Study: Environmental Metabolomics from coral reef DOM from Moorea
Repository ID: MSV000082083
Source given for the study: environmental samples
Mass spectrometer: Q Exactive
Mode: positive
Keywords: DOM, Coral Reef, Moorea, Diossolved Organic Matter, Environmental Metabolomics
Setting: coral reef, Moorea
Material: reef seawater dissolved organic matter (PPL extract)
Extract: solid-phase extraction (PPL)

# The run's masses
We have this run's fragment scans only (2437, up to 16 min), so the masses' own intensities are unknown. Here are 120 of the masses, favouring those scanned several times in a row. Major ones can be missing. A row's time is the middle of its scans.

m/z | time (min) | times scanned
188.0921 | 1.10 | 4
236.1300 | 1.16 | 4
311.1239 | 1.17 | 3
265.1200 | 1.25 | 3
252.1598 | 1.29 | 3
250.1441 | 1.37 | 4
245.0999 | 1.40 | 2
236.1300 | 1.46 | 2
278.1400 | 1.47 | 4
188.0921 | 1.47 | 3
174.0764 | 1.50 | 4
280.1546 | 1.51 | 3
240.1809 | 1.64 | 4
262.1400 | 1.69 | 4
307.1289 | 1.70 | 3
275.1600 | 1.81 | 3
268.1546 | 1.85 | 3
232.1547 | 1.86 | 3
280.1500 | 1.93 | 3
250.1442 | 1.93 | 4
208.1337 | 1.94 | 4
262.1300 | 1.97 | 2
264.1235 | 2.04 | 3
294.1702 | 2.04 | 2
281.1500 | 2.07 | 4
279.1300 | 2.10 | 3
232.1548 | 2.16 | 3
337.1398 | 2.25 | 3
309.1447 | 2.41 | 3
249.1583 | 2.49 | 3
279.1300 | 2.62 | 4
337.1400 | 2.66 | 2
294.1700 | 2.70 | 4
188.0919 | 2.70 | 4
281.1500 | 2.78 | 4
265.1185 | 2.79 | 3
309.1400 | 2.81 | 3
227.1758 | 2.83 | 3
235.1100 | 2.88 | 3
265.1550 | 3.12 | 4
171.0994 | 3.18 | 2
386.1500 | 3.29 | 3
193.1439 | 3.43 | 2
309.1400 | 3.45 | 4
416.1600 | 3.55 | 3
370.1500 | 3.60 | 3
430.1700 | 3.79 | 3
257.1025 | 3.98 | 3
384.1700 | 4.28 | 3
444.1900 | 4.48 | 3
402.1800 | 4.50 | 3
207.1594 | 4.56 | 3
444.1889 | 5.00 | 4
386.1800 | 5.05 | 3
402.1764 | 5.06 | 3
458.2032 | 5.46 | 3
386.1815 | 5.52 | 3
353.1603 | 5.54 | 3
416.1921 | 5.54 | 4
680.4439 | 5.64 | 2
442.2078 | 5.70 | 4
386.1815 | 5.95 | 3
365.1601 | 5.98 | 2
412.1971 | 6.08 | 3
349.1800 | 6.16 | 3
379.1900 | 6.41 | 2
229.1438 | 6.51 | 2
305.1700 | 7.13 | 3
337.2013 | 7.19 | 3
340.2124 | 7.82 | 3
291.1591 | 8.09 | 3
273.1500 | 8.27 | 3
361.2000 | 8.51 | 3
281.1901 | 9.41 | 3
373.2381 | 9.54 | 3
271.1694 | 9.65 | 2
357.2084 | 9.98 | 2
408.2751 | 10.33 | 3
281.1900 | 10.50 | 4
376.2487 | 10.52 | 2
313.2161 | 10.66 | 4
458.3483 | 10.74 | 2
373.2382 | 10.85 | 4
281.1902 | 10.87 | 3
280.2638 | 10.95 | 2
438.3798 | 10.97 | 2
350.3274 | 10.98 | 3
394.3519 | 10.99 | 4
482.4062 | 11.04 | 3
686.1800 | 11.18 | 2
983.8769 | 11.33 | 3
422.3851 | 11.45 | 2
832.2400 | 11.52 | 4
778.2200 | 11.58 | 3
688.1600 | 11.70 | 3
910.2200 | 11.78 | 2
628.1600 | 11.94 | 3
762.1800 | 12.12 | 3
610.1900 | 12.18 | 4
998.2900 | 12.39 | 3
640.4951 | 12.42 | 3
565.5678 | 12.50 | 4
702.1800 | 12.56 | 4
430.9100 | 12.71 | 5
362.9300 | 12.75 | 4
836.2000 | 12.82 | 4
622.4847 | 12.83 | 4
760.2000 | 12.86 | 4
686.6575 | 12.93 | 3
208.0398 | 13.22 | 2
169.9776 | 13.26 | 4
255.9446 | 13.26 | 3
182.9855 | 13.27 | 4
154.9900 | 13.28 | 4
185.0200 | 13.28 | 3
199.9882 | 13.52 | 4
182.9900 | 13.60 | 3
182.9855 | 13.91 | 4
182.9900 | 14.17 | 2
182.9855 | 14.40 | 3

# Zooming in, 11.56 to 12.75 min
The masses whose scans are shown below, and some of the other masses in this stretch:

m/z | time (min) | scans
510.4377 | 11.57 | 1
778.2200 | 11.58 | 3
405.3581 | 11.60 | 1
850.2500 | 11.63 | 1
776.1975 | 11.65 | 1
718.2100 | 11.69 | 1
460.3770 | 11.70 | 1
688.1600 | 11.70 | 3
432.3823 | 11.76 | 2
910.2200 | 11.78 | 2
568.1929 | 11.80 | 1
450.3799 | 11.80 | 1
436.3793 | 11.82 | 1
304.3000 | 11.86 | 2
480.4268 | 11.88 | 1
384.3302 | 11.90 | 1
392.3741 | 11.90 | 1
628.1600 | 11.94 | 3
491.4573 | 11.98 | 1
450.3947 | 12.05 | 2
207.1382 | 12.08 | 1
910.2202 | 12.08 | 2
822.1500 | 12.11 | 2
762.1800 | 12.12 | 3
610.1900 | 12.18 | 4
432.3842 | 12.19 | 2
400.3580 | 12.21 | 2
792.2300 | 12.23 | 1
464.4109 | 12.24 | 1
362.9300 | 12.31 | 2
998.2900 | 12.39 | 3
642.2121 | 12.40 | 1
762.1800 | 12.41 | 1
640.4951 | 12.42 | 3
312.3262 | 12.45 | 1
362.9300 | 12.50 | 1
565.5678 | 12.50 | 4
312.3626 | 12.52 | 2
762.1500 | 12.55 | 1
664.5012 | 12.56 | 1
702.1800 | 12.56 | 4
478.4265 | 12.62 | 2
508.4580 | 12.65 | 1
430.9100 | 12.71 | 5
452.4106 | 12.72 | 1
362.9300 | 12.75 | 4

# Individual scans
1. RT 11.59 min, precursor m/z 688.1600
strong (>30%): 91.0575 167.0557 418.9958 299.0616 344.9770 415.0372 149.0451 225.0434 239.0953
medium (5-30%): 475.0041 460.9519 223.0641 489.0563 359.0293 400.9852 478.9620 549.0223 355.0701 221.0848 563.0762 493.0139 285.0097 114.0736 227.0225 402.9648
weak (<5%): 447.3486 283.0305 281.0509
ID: Likely siloxane background ion. (p = 0.95)

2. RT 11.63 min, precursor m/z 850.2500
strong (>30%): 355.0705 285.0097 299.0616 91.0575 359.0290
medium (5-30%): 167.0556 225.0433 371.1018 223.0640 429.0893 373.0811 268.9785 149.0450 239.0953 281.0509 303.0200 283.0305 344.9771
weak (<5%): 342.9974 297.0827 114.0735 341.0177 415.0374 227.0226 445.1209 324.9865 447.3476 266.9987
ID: Likely siloxane background ion. (p = 0.95)

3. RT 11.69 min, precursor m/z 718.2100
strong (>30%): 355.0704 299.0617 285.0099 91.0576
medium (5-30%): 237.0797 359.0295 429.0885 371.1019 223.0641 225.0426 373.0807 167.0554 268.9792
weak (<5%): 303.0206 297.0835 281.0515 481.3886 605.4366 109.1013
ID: Likely siloxane background ion. (p = 0.95)

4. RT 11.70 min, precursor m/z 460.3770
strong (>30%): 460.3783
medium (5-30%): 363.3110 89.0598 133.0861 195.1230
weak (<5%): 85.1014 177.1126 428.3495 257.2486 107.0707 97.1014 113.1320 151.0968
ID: Likely formula C27H51NO3 ([M+Na]+, ion C27H51NNaO3+). This ion alone may not settle the call. (p = 0.75).
Peaks:
  460.3783: precursor
  428.3495: C26H47NNaO2+
  257.2486: C16H33O2+
  85.1014: C6H13+

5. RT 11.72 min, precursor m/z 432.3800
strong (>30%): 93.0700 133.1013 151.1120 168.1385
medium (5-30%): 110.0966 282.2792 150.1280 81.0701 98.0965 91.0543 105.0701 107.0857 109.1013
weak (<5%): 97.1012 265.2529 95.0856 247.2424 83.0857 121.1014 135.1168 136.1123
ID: Candidate ion formulas, none certain: C23H50N3O4+ 0.51. Under C23H50N3O4+: fragment formulas: 282.2792 C18H36NO+, 168.1385 C10H18NO+, 151.1120 C10H15O+, 150.1280 C10H16N+, 133.1013 C10H13+, 110.0966 C7H12N+, 109.1013 C8H13+, 107.0857 C8H11+, 105.0701 C8H9+, 98.0965 C6H12N+, 97.1012 C7H13+, 95.0856 C7H11+, 93.0700 C7H9+, 91.0543 C7H7+, 81.0701 C6H9+. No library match.

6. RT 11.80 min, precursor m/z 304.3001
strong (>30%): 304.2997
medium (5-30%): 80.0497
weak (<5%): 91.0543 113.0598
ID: The ion is C21H38N+. (p = 1.00). Likely class: Pyridines and derivatives.
Peaks:
  304.2997: precursor
  91.0543: C7H7+
  80.0497: C5H6N+

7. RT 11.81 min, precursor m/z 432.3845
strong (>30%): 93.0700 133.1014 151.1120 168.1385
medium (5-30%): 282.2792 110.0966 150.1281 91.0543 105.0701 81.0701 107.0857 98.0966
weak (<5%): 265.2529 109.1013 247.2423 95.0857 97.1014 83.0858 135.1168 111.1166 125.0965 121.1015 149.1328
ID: Likely formula C28H49NO2 ([M+H]+, ion C28H50NO2+). (p = 0.77).
Peaks:
  282.2792: C18H36NO+
  265.2529: C18H33O+
  247.2423: C18H31+
  168.1385: C10H18NO+
  151.1120: C10H15O+
  150.1281: C10H16N+
  133.1014: C10H13+
  110.0966: C7H12N+
  109.1013: C8H13+
  107.0857: C8H11+
  105.0701: C8H9+
  98.0966: C6H12N+
  93.0700: C7H9+
  91.0543: C7H7+
  81.0701: C6H9+

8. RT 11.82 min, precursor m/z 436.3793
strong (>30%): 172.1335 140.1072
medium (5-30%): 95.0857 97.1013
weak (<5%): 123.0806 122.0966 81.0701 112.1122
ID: Likely formula C27H49NO3 ([M+H]+, ion C27H50NO3+). (p = 0.97).
Peaks:
  172.1335: C9H18NO2+
  140.1072: C8H14NO+
  123.0806: C8H11O+
  97.1013: C7H13+
  95.0857: C7H11+

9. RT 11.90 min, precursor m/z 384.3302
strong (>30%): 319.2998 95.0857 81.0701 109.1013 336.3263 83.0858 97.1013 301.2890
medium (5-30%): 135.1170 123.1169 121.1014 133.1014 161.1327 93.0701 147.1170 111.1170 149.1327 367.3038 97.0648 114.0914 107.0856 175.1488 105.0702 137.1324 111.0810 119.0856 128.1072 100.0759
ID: Likely formula C23H45NOS ([M+H]+, ion C23H46NOS+). (p = 0.85).
Peaks:
  367.3038: C23H43OS+
  336.3263: C22H42NO+
  319.2998: C22H39O+
  301.2890: C22H37+
  175.1488: C13H19+
  161.1327: C12H17+
  149.1327: C11H17+
  147.1170: C11H15+
  137.1324: C10H17+
  135.1170: C10H15+
  133.1014: C10H13+
  128.1072: C7H14NO+
  123.1169: C9H15+
  121.1014: C9H13+
  119.0856: C9H11+
  114.0914: C6H12NO+
  111.1170: C8H15+
  111.0810: C7H11O+
  109.1013: C8H13+
  107.0856: C8H11+
  105.0702: C8H9+
  100.0759: C5H10NO+
  97.1013: C7H13+
  97.0648: C6H9O+
  95.0857: C7H11+
  93.0701: C7H9+
  83.0858: C6H11+
  81.0701: C6H9+

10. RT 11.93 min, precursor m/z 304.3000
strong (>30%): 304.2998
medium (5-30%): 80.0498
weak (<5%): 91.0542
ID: [M]+ of C21H38N: Cetylpyridinium, CCCCCCCCCCCCCCCC[n+]1ccccc1, or an isomer much like it. (p = 0.97). Likely class: Pyridines and derivatives.
Peaks:
  304.2998: precursor
  91.0542: C7H7+
  80.0498: C5H6N+

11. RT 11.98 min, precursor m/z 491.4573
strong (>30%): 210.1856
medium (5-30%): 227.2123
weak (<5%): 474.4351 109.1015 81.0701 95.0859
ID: Likely formula C31H58N2O2 ([M+H]+, ion C31H59N2O2+). (p = 0.75).
Peaks:
  227.2123: C13H27N2O+
  210.1856: C13H24NO+

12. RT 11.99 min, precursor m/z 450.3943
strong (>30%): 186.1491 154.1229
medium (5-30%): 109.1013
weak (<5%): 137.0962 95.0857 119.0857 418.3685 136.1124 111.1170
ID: The ion is C28H52NO3+. (p = 1.00). Likely class: Fatty Acyls.
Peaks:
  186.1491: C10H20NO2+
  154.1229: C9H16NO+
  137.0962: C9H13O+
  109.1013: C8H13+

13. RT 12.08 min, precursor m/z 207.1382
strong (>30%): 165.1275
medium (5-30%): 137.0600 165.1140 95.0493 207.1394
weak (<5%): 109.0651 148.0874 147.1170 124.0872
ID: The ion is C13H19O2+. (p = 1.00).
Peaks:
  207.1394: precursor
  165.1275: C11H17O+
  137.0600: C8H9O2+
  109.0651: C7H9O+
  95.0493: C6H7O+
Structure candidates for C13H18O2 [M+H]+, most likely first:
  4-Oxo-b-ionone, CC(=O)C=CC1=C(C)C(=O)CCC1(C)C, p=11%
  3,5,5-trimethyl-4-[(E)-3-oxobut-1-enyl]cyclohex-2-en-1-one, CC(=O)C=CC1C(C)=CC(=O)CC1(C)C, p=6%
  none of these, p=83%

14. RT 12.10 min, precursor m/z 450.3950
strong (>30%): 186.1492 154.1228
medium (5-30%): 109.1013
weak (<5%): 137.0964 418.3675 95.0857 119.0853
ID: Likely formula C28H51NO3 ([M+H]+, ion C28H52NO3+). (p = 0.99).
Peaks:
  186.1492: C10H20NO2+
  154.1228: C9H16NO+
  109.1013: C8H13+
Structure candidates for C28H51NO3 [M+H]+, most likely first:
  CCCCCCCCC=CCCCCCCCC(=O)NCC1(CC(=O)OC)CCCCC1 (in silico), p=15%
  none of these, p=85%

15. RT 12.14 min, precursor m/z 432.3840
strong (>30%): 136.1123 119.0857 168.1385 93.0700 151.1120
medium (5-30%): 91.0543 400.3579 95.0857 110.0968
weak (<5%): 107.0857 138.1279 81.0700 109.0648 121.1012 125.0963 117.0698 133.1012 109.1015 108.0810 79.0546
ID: Likely formula C28H49NO2 ([M+H]+, ion C28H50NO2+). (p = 0.73).
Peaks:
  400.3579: C27H46NO+
  168.1385: C10H18NO+
  151.1120: C10H15O+
  136.1123: C9H14N+
  119.0857: C9H11+
  110.0968: C7H12N+
  107.0857: C8H11+
  95.0857: C7H11+
  93.0700: C7H9+
  91.0543: C7H7+

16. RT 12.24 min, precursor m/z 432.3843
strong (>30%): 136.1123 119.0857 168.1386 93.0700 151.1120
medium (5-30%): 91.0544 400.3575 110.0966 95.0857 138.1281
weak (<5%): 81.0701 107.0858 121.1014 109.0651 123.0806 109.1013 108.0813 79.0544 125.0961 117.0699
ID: Likely formula C28H49NO2 ([M+H]+, ion C28H50NO2+). (p = 0.73).
Peaks:
  400.3575: C27H46NO+
  168.1386: C10H18NO+
  151.1120: C10H15O+
  138.1281: C9H16N+
  136.1123: C9H14N+
  119.0857: C9H11+
  110.0966: C7H12N+
  95.0857: C7H11+
  93.0700: C7H9+
  91.0544: C7H7+

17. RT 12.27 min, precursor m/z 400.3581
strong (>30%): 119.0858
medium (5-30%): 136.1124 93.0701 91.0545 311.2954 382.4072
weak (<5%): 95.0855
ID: The ion is C27H46NO+. (p = 1.00).
Peaks:
  136.1124: C9H14N+
  119.0858: C9H11+
  93.0701: C7H9+
  91.0545: C7H7+

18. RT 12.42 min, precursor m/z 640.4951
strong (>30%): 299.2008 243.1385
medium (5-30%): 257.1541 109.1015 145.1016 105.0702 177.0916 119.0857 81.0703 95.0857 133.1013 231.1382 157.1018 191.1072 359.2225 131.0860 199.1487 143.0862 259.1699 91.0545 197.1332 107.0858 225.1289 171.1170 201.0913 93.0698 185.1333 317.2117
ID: Likely formula C40H62O5 ([M+NH4]+, ion C40H66NO5+). (p = 0.96).
Peaks:
  359.2225: C22H31O4+
  317.2117: C20H29O3+
  299.2008: C20H27O2+
  259.1699: C17H23O2+
  257.1541: C17H21O2+
  243.1385: C16H19O2+
  231.1382: C15H19O2+
  201.0913: C13H13O2+
  199.1487: C15H19+
  197.1332: C15H17+
  191.1072: C12H15O2+
  185.1333: C14H17+
  177.0916: C11H13O2+
  171.1170: C13H15+
  157.1018: C12H13+
  143.0862: C11H11+
  133.1013: C10H13+
  131.0860: C10H11+
  119.0857: C9H11+
  109.1015: C8H13+
  107.0858: C8H11+
  105.0702: C8H9+
  95.0857: C7H11+
  93.0698: C7H9+
  91.0545: C7H7+
  81.0703: C6H9+

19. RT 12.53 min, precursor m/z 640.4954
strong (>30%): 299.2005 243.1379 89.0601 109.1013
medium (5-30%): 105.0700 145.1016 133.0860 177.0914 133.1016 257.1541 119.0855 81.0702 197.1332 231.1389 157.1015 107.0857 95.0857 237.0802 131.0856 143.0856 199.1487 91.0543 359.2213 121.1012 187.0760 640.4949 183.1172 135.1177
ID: Likely formula C40H62O5 ([M+NH4]+, ion C40H66NO5+). (p = 0.94).
Peaks:
  640.4949: precursor
  359.2213: C22H31O4+
  299.2005: C20H27O2+
  257.1541: C17H21O2+
  243.1379: C16H19O2+
  231.1389: C15H19O2+
  199.1487: C15H19+
  197.1332: C15H17+
  187.0760: C12H11O2+
  183.1172: C14H15+
  177.0914: C11H13O2+
  157.1015: C12H13+
  143.0856: C11H11+
  135.1177: C10H15+
  133.1016: C10H13+
  131.0856: C10H11+
  121.1012: C9H13+
  119.0855: C9H11+
  109.1013: C8H13+
  107.0857: C8H11+
  105.0700: C8H9+
  95.0857: C7H11+
  91.0543: C7H7+
  81.0702: C6H9+

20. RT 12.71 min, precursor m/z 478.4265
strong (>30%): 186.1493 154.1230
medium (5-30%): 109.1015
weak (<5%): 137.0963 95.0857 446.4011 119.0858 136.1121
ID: Likely formula C30H55NO3 ([M+H]+, ion C30H56NO3+). (p = 0.88).
Peaks:
  186.1493: C10H20NO2+
  154.1230: C9H16NO+
  137.0963: C9H13O+
  109.1015: C8H13+
  95.0857: C7H11+
Structure candidates for C30H55NO3 [M+H]+, most likely first:
  CCCCCCCCC=CCCCCCCCCCC(=O)NCC1(CC(=O)OC)CCCCC1 (in silico), p=14%
  none of these, p=86%

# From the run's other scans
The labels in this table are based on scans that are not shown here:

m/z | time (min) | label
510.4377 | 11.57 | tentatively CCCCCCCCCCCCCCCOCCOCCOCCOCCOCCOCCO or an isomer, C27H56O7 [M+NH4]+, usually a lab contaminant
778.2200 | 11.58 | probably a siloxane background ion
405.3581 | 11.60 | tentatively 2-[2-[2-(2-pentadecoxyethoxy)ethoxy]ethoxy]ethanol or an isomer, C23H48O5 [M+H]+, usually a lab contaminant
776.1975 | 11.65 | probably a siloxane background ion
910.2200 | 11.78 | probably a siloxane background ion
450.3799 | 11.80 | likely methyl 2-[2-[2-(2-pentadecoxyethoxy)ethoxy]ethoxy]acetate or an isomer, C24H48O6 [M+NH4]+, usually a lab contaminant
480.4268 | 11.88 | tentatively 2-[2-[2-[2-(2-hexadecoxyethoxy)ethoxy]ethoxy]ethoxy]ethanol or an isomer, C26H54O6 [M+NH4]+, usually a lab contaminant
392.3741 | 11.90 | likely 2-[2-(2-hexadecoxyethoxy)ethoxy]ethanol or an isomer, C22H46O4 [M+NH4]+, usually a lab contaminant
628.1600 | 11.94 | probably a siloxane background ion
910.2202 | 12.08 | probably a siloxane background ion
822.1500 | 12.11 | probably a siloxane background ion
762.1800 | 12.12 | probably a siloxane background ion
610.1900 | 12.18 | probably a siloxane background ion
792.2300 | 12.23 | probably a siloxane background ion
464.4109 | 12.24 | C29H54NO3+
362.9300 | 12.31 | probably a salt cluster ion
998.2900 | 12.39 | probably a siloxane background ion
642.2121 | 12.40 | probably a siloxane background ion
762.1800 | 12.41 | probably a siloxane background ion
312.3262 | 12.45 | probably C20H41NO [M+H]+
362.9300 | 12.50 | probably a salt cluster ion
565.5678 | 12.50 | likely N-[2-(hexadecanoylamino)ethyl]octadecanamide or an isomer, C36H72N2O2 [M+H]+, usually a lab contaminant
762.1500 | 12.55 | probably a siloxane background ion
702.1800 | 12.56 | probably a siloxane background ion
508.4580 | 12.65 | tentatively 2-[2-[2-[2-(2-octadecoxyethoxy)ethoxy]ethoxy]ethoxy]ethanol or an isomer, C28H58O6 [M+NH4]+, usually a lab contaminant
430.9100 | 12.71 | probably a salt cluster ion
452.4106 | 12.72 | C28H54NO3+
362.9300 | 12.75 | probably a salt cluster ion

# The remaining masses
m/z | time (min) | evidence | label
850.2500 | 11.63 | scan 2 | probably a siloxane background ion
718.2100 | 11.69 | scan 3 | probably a siloxane background ion
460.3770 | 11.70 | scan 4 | probably C27H51NO3 [M+Na]+
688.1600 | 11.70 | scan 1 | probably a siloxane background ion
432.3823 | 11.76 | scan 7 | probably C28H49NO2 [M+H]+
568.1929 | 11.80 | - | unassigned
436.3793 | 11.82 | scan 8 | probably C27H49NO3 [M+H]+
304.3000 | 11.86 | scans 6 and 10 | Cetylpyridinium or an isomer, C21H38N [M]+, usually a lab contaminant
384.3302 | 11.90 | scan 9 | probably C23H45NOS [M+H]+
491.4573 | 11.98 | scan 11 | probably C31H58N2O2 [M+H]+
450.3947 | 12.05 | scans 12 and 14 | probably C28H51NO3 [M+H]+
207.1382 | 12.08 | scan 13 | C13H19O2+
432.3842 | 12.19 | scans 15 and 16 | probably C28H49NO2 [M+H]+
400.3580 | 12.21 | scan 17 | C27H46NO+
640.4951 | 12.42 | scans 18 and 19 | probably C40H62O5 [M+NH4]+
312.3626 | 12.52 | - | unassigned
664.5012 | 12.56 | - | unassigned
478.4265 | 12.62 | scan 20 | probably C30H55NO3 [M+H]+